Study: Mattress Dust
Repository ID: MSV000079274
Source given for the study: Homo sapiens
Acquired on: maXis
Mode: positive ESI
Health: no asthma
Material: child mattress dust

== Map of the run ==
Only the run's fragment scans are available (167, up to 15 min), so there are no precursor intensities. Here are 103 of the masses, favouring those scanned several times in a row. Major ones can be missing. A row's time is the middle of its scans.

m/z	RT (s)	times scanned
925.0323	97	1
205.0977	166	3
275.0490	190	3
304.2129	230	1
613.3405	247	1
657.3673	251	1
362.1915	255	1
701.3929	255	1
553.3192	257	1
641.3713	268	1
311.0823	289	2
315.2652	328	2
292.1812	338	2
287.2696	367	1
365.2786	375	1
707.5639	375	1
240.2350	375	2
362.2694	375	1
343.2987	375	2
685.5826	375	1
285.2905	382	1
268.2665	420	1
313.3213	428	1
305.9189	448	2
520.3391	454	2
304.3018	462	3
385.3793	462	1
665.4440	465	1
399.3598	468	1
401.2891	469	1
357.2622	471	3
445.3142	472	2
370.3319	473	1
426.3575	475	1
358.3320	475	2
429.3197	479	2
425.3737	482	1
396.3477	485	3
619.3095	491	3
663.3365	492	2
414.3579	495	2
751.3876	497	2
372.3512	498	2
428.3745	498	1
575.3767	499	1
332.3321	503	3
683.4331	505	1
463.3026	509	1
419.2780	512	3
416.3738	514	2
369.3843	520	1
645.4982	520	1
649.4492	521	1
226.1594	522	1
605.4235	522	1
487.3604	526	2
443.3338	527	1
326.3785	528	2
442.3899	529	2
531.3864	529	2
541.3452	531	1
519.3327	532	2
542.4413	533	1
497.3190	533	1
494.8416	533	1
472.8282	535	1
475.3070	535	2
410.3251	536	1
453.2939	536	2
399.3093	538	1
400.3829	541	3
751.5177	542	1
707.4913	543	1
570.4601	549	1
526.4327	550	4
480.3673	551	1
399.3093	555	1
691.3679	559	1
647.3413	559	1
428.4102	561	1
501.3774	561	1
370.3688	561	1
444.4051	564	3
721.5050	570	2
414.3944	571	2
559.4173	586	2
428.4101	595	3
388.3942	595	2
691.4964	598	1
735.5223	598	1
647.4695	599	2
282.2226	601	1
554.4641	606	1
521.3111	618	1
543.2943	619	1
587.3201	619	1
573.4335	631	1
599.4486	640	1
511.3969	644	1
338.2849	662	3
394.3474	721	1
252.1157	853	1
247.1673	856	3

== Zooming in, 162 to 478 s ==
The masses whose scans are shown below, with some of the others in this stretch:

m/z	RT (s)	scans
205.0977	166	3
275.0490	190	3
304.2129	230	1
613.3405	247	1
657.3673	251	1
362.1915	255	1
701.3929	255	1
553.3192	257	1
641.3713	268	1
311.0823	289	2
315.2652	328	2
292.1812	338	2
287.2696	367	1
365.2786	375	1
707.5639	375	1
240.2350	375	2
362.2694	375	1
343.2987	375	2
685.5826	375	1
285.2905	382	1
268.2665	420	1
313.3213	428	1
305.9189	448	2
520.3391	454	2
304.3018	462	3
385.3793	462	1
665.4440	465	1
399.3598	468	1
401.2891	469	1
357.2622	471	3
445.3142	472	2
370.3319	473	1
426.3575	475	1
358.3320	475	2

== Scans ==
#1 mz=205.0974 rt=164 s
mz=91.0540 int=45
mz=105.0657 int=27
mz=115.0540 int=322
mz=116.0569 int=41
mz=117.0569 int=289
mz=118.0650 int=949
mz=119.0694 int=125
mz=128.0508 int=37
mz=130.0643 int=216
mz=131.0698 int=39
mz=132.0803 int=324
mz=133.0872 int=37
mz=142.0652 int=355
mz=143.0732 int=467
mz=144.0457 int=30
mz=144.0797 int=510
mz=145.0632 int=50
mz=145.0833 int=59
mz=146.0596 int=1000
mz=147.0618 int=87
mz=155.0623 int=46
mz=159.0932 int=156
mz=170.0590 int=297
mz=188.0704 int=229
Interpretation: Neutral formula C11H12N2O2 ([M+H]+); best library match Tryptophan, SMILES NC(Cc1c[nH]c2ccccc12)C(=O)O. Compound class: Organoheterocyclic compounds > Indoles and derivatives.
Assigned peaks: 91.0540 C7H7+; 115.0540 C9H7+; 118.0650 C8H8N+ (*c1c[nH]c2ccccc12); 130.0643 C9H8N+ indolylmethyl (quinolinium); 132.0803 C9H10N+ (*Cc1c[nH]c2ccccc12); 142.0652 C10H8N+; 144.0797 C10H10N+; 146.0596 C9H8NO+; 159.0932 C10H11N2+ tryptophan immonium; 170.0590 C11H8NO+; 188.0704 C11H10NO2+

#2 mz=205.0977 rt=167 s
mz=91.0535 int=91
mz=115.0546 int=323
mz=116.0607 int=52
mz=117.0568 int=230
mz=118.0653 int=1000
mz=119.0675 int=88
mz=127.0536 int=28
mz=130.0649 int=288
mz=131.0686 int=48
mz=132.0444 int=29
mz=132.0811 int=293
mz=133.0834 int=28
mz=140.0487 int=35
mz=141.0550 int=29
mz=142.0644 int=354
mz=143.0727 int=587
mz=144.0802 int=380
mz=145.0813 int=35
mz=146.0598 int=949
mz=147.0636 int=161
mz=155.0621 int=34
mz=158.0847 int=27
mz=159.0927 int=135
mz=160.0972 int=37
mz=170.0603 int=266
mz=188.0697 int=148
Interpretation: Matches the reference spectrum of Tryptophan. Formula C11H12N2O2, ion [M+H]+, structure NC(Cc1c[nH]c2ccccc12)C(=O)O. (Organoheterocyclic compounds > Indoles and derivatives).
Assigned peaks: 91.0535 C7H7+; 115.0546 C9H7+; 118.0653 C8H8N+ (*c1c[nH]c2ccccc12); 127.0536 C10H7+; 130.0649 C9H8N+ indolylmethyl (quinolinium); 132.0811 C9H10N+ (*Cc1c[nH]c2ccccc12); 142.0644 C10H8N+; 144.0802 C10H10N+; 146.0598 C9H8NO+; 159.0927 C10H11N2+ tryptophan immonium; 170.0603 C11H8NO+; 188.0697 C11H10NO2+

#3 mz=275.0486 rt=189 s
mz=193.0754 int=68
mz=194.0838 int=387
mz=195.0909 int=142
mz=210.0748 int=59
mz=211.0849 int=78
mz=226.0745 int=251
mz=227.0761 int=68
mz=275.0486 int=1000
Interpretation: [M+H]+ of Ensulizole (C13H10N2O3S); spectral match. O=S(=O)(O)c1ccc2[nH]c(-c3ccccc3)nc2c1.
Assigned peaks: 193.0754 C13H9N2+ (*c1ccc2[nH]c(-c3ccccc3)nc2c1); 195.0909 C13H11N2+ (*c1ccc2[nH]c(-c3ccccc3)nc2c1); 211.0849 C13H11N2O+; 275.0486 precursor

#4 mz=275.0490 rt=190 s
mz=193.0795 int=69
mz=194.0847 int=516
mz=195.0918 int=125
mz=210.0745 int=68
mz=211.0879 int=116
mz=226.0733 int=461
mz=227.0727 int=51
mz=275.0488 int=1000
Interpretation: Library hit: Ensulizole; C13H10N2O3S; [M+H]+; O=S(=O)(O)c1ccc2[nH]c(-c3ccccc3)nc2c1.
Assigned peaks: 195.0918 C13H11N2+ (*c1ccc2[nH]c(-c3ccccc3)nc2c1); 211.0879 C13H11N2O+; 275.0488 precursor

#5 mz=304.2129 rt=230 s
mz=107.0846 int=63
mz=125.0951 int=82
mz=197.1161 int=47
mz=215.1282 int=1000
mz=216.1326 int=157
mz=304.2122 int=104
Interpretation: Likely formula C15H30NO5 ([M]+, ion C15H30NO5+).
Assigned peaks: 107.0846 C8H11+; 125.0951 C8H13O+; 215.1282 C11H19O4+; 304.2122 precursor
Candidates for C15H30NO5 [M]+, with the chance of each: C[N+](C)(CCO)CCOC(=O)CCCCCCCC(=O)O (in silico), p=18%; none of these, p=82%

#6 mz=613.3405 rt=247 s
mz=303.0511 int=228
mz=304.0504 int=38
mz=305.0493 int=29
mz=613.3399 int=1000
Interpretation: Composition C26H54NaO14+; not identified further. This ion alone may not settle the call.

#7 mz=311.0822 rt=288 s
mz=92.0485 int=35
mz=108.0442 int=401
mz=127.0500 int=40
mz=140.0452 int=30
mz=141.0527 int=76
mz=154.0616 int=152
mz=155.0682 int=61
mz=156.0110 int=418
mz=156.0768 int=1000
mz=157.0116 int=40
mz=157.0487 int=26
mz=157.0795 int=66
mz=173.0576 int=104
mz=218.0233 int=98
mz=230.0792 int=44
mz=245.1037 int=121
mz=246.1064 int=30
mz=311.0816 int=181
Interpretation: Likely Sulfadimethoxine, COc1cc(NS(=O)(=O)c2ccc(N)cc2)nc(OC)n1 (C12H14N4O4S, [M+H]+). Class: Benzene and substituted derivatives.
Assigned peaks: 108.0442 C6H6NO+; 127.0500 C5H7N2O2+; 154.0616 C6H8N3O2+ (*Nc1cc(OC)nc(OC)n1); 156.0110 C6H6NO2S+ (*S(=O)(=O)c1ccc(N)cc1); 156.0768 C6H10N3O2+ (*Nc1cc(OC)nc(OC)n1); 218.0233 C6H8N3O4S+ (*S(=O)(=O)Nc1cc(OC)nc(OC)n1); 245.1037 C12H13N4O2+; 311.0816 precursor
Candidates for C12H14N4O4S [M+H]+, with the chance of each: Sulfadimethoxine, COc1cc(NS(=O)(=O)c2ccc(N)cc2)nc(OC)n1, p=78%; sulphamoprine, COc1cc(OC)nc(NS(=O)(=O)c2ccc(N)cc2)n1, p=9%; Sulfadoxine, COc1ncnc(NS(=O)(=O)c2ccc(N)cc2)c1OC, p=5%; none of these, p=8%

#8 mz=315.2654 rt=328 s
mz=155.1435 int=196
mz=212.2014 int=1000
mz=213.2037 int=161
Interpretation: [M+H]+ of C17H34N2O3; best candidate, uncertain: carboxymethyl-[3-(decanoylamino)propyl]-dimethylazanium, CCCCCCCCCC(=O)NCCC[N+](C)(C)CC(=O)O.
Assigned peaks: 155.1435 C10H19O+; 212.2014 C13H26NO+
Candidates for C17H35N2O3 [M+H]+, with the chance of each: carboxymethyl-[3-(decanoylamino)propyl]-dimethylazanium, CCCCCCCCCC(=O)NCCC[N+](C)(C)CC(=O)O, p=56%; none of these, p=44%

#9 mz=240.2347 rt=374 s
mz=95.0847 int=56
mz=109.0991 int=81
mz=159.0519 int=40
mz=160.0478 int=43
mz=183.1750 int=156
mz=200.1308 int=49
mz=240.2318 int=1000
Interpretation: Tentative composition C15H30NO+. This scan alone may not settle the call.

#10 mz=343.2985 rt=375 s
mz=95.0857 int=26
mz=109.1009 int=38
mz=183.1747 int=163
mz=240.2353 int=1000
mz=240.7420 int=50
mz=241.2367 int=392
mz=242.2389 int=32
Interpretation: Composition C19H39N2O3+; not identified further. This ion alone may not settle the call. Much of the strong signal is not assigned to this ion.

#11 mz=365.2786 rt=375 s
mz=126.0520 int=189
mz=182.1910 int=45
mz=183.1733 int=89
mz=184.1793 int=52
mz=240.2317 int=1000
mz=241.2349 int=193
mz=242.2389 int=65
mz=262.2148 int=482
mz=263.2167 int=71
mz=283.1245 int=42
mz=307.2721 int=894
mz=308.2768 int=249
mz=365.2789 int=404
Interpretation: [M+Na]+ of C19H38N2O3: Lauramidopropyl betaine, CCCCCCCCCCCC(=O)NCCC[N+](C)(C)CC(=O)[O-], or an isomer much like it. Class: Carboxylic acids and derivatives.
Assigned peaks: 126.0520 C4H9NNaO2+; 182.1910 C12H24N+; 183.1733 C12H23O+; 240.2317 C15H30NO+; 365.2789 precursor

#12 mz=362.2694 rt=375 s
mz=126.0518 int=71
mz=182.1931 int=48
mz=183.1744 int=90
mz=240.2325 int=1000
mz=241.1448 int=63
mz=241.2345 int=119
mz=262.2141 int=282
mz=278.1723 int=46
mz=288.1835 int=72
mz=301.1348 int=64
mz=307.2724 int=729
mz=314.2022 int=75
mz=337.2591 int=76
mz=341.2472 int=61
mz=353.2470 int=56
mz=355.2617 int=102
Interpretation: Tentative composition C20H37NNaO3+. This ion alone may not settle the call.
Assigned peaks: 126.0518 C4H9NNaO2+; 183.1744 C12H23O+; 240.2325 C15H30NO+; 278.1723 C14H25NNaO3+

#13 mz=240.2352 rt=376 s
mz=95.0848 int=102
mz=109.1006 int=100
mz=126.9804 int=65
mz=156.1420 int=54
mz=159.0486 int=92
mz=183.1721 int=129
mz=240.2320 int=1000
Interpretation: Composition C15H30NO+; not identified further.
Assigned peaks: 95.0848 C7H11+; 109.1006 C8H13+; 183.1721 C12H23O+; 240.2320 precursor

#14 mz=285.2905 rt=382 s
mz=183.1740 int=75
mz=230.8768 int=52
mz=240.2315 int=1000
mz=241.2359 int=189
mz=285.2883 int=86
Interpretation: Likely N-[3-(Dimethylamino)propyl]dodecanamide, CCCCCCCCCCCC(=O)NCCCN(C)C or a close isomer (C17H36N2O, [M+H]+). Class: Fatty Acyls.
Assigned peaks: 183.1740 C12H23O+; 240.2315 C15H30NO+; 285.2883 precursor

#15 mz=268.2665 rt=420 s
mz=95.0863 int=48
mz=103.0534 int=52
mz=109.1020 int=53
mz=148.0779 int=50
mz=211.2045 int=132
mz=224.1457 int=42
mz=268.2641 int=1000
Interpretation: Tentative composition C17H34NO+.
Assigned peaks: 95.0863 C7H11+; 109.1020 C8H13+; 211.2045 C14H27O+; 268.2641 precursor

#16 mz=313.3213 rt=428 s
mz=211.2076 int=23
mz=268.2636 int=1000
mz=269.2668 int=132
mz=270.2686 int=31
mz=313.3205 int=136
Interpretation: Likely N-[3-(dimethylamino)propyl]tetradecanamide, CCCCCCCCCCCCCC(=O)NCCCN(C)C or a close isomer (C19H40N2O, [M+H]+). Class: Fatty Acyls.
Assigned peaks: 268.2636 C17H34NO+; 313.3205 precursor

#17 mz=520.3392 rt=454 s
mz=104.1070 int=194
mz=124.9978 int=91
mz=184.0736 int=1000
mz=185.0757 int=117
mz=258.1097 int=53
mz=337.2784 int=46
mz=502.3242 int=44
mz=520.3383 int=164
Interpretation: lysophosphatidylcholine; LPC 18:2; C26H50NO7P; [M+H]+.
Assigned peaks: 104.1070 C5H14NO+; 502.3242 C26H49NO6P+; 520.3383 precursor

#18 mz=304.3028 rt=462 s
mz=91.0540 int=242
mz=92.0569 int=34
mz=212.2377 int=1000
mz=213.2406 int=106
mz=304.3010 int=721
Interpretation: [M]+ of C21H38N: Benzododecinium, CCCCCCCCCCCC[N+](C)(C)Cc1ccccc1, or an isomer much like it. Class: Benzene and substituted derivatives.
Assigned peaks: 91.0540 C7H7+; 212.2377 C14H30N+; 304.3010 precursor

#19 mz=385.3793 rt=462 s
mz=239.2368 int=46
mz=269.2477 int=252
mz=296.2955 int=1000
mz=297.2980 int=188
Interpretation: Likely formula C23H49N2O2 ([M]+, ion C23H49N2O2+). Class: Fatty Acyls.
Assigned peaks: 239.2368 C16H31O+; 269.2477 C17H33O2+; 296.2955 C19H38NO+
Candidates for C23H49N2O2 [M]+, with the chance of each: CCCCCCCCCCCCCCCC(=O)NCCC[N+](C)(C)CCO, p=46%; none of these, p=54%

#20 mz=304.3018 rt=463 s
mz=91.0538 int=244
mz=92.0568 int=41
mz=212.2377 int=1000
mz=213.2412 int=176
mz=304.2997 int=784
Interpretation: [M]+ of C21H38N: Benzododecinium, CCCCCCCCCCCC[N+](C)(C)Cc1ccccc1, or an isomer much like it. Class: Benzene and substituted derivatives.
Assigned peaks: 91.0538 C7H7+; 212.2377 C14H30N+; 304.2997 precursor

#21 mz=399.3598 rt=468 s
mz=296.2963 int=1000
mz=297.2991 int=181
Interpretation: Likely pendecamaine, CCCCCCCCCCCCCCCC(=O)NCCC[N+](C)(C)CC(=O)[O-] or a close isomer (C23H46N2O3, [M+H]+). Class: Carboxylic acids and derivatives.
Assigned peaks: 296.2963 C19H38NO+

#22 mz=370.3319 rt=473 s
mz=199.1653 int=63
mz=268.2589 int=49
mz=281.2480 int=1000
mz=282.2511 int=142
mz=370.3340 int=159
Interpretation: Likely formula C22H44NO3 ([M]+, ion C22H44NO3+).
Assigned peaks: 281.2480 C18H33O2+; 370.3340 precursor
Candidates for C22H44NO3 [M]+, with the chance of each: CCCCCCC=CCCCCCCCC(=O)OCC[N+](C)(C)CCO (in silico), p=19%; none of these, p=81%

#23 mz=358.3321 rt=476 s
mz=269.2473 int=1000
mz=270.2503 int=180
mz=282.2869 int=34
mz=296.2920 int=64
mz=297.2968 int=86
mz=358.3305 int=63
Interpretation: Composition C21H44NO3+; not identified further. Class: Fatty Acyls.
Assigned peaks: 269.2473 C17H33O2+; 296.2920 C19H38NO+; 358.3305 precursor

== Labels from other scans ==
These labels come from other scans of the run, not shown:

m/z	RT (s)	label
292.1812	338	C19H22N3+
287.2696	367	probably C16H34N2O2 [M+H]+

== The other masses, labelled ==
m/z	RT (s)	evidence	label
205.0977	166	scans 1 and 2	putatively Tryptophan, C11H12N2O2 [M+H]+
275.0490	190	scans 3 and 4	putatively Ensulizole, C13H10N2O3S [M+H]+, usually a lab contaminant
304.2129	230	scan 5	probably C15H30NO5 [M]+
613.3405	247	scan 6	probably C26H54NaO14+
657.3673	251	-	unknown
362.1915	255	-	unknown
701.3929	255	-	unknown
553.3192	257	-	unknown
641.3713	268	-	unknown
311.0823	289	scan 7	likely Sulfadimethoxine, C12H14N4O4S [M+H]+, often an added standard
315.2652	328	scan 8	tentatively carboxymethyl-[3-(decanoylamino)propyl]-dimethylazanium, C17H34N2O3 [M+H]+, usually a lab contaminant
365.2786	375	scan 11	Lauramidopropyl betaine or an isomer, C19H38N2O3 [M+Na]+, usually a lab contaminant
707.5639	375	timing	probably [2M+Na]+ of the molecule that gives 365.2786 (Lauramidopropyl betaine or an isomer), usually a lab contaminant
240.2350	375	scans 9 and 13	tentatively C15H30NO+
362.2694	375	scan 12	tentatively C20H37NNaO3+
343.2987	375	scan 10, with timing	probably [M+H]+ of the molecule that gives 365.2786 (Lauramidopropyl betaine or an isomer), usually a lab contaminant
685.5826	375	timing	probably [2M+H]+ of the molecule that gives 365.2786 (Lauramidopropyl betaine or an isomer), usually a lab contaminant
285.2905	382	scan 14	likely N-[3-(Dimethylamino)propyl]dodecanamide or an isomer, C17H36N2O [M+H]+, usually a lab contaminant
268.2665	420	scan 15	tentatively C17H34NO+
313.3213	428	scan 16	likely N-[3-(dimethylamino)propyl]tetradecanamide or an isomer, C19H40N2O [M+H]+, usually a lab contaminant
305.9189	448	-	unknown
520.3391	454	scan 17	LPC 18:2, C26H50NO7P [M+H]+
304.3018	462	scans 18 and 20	Benzododecinium or an isomer, C21H38N [M]+, usually a lab contaminant
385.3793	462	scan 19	probably C23H49N2O2 [M]+
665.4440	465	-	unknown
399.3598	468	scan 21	likely pendecamaine or an isomer, C23H46N2O3 [M+H]+, usually a lab contaminant
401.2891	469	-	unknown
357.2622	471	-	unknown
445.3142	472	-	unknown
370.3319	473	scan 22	probably C22H44NO3 [M]+
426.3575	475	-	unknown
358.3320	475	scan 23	C21H44NO3+

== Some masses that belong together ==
- At 375 s, 4 masses probably come from one molecule, Lauramidopropyl betaine or an isomer (C19H38N2O3), usually a lab contaminant: 365.2786 [M+Na]+, 343.2987 [M+H]+, 685.5826 [2M+H]+ and 707.5639 [2M+Na]+.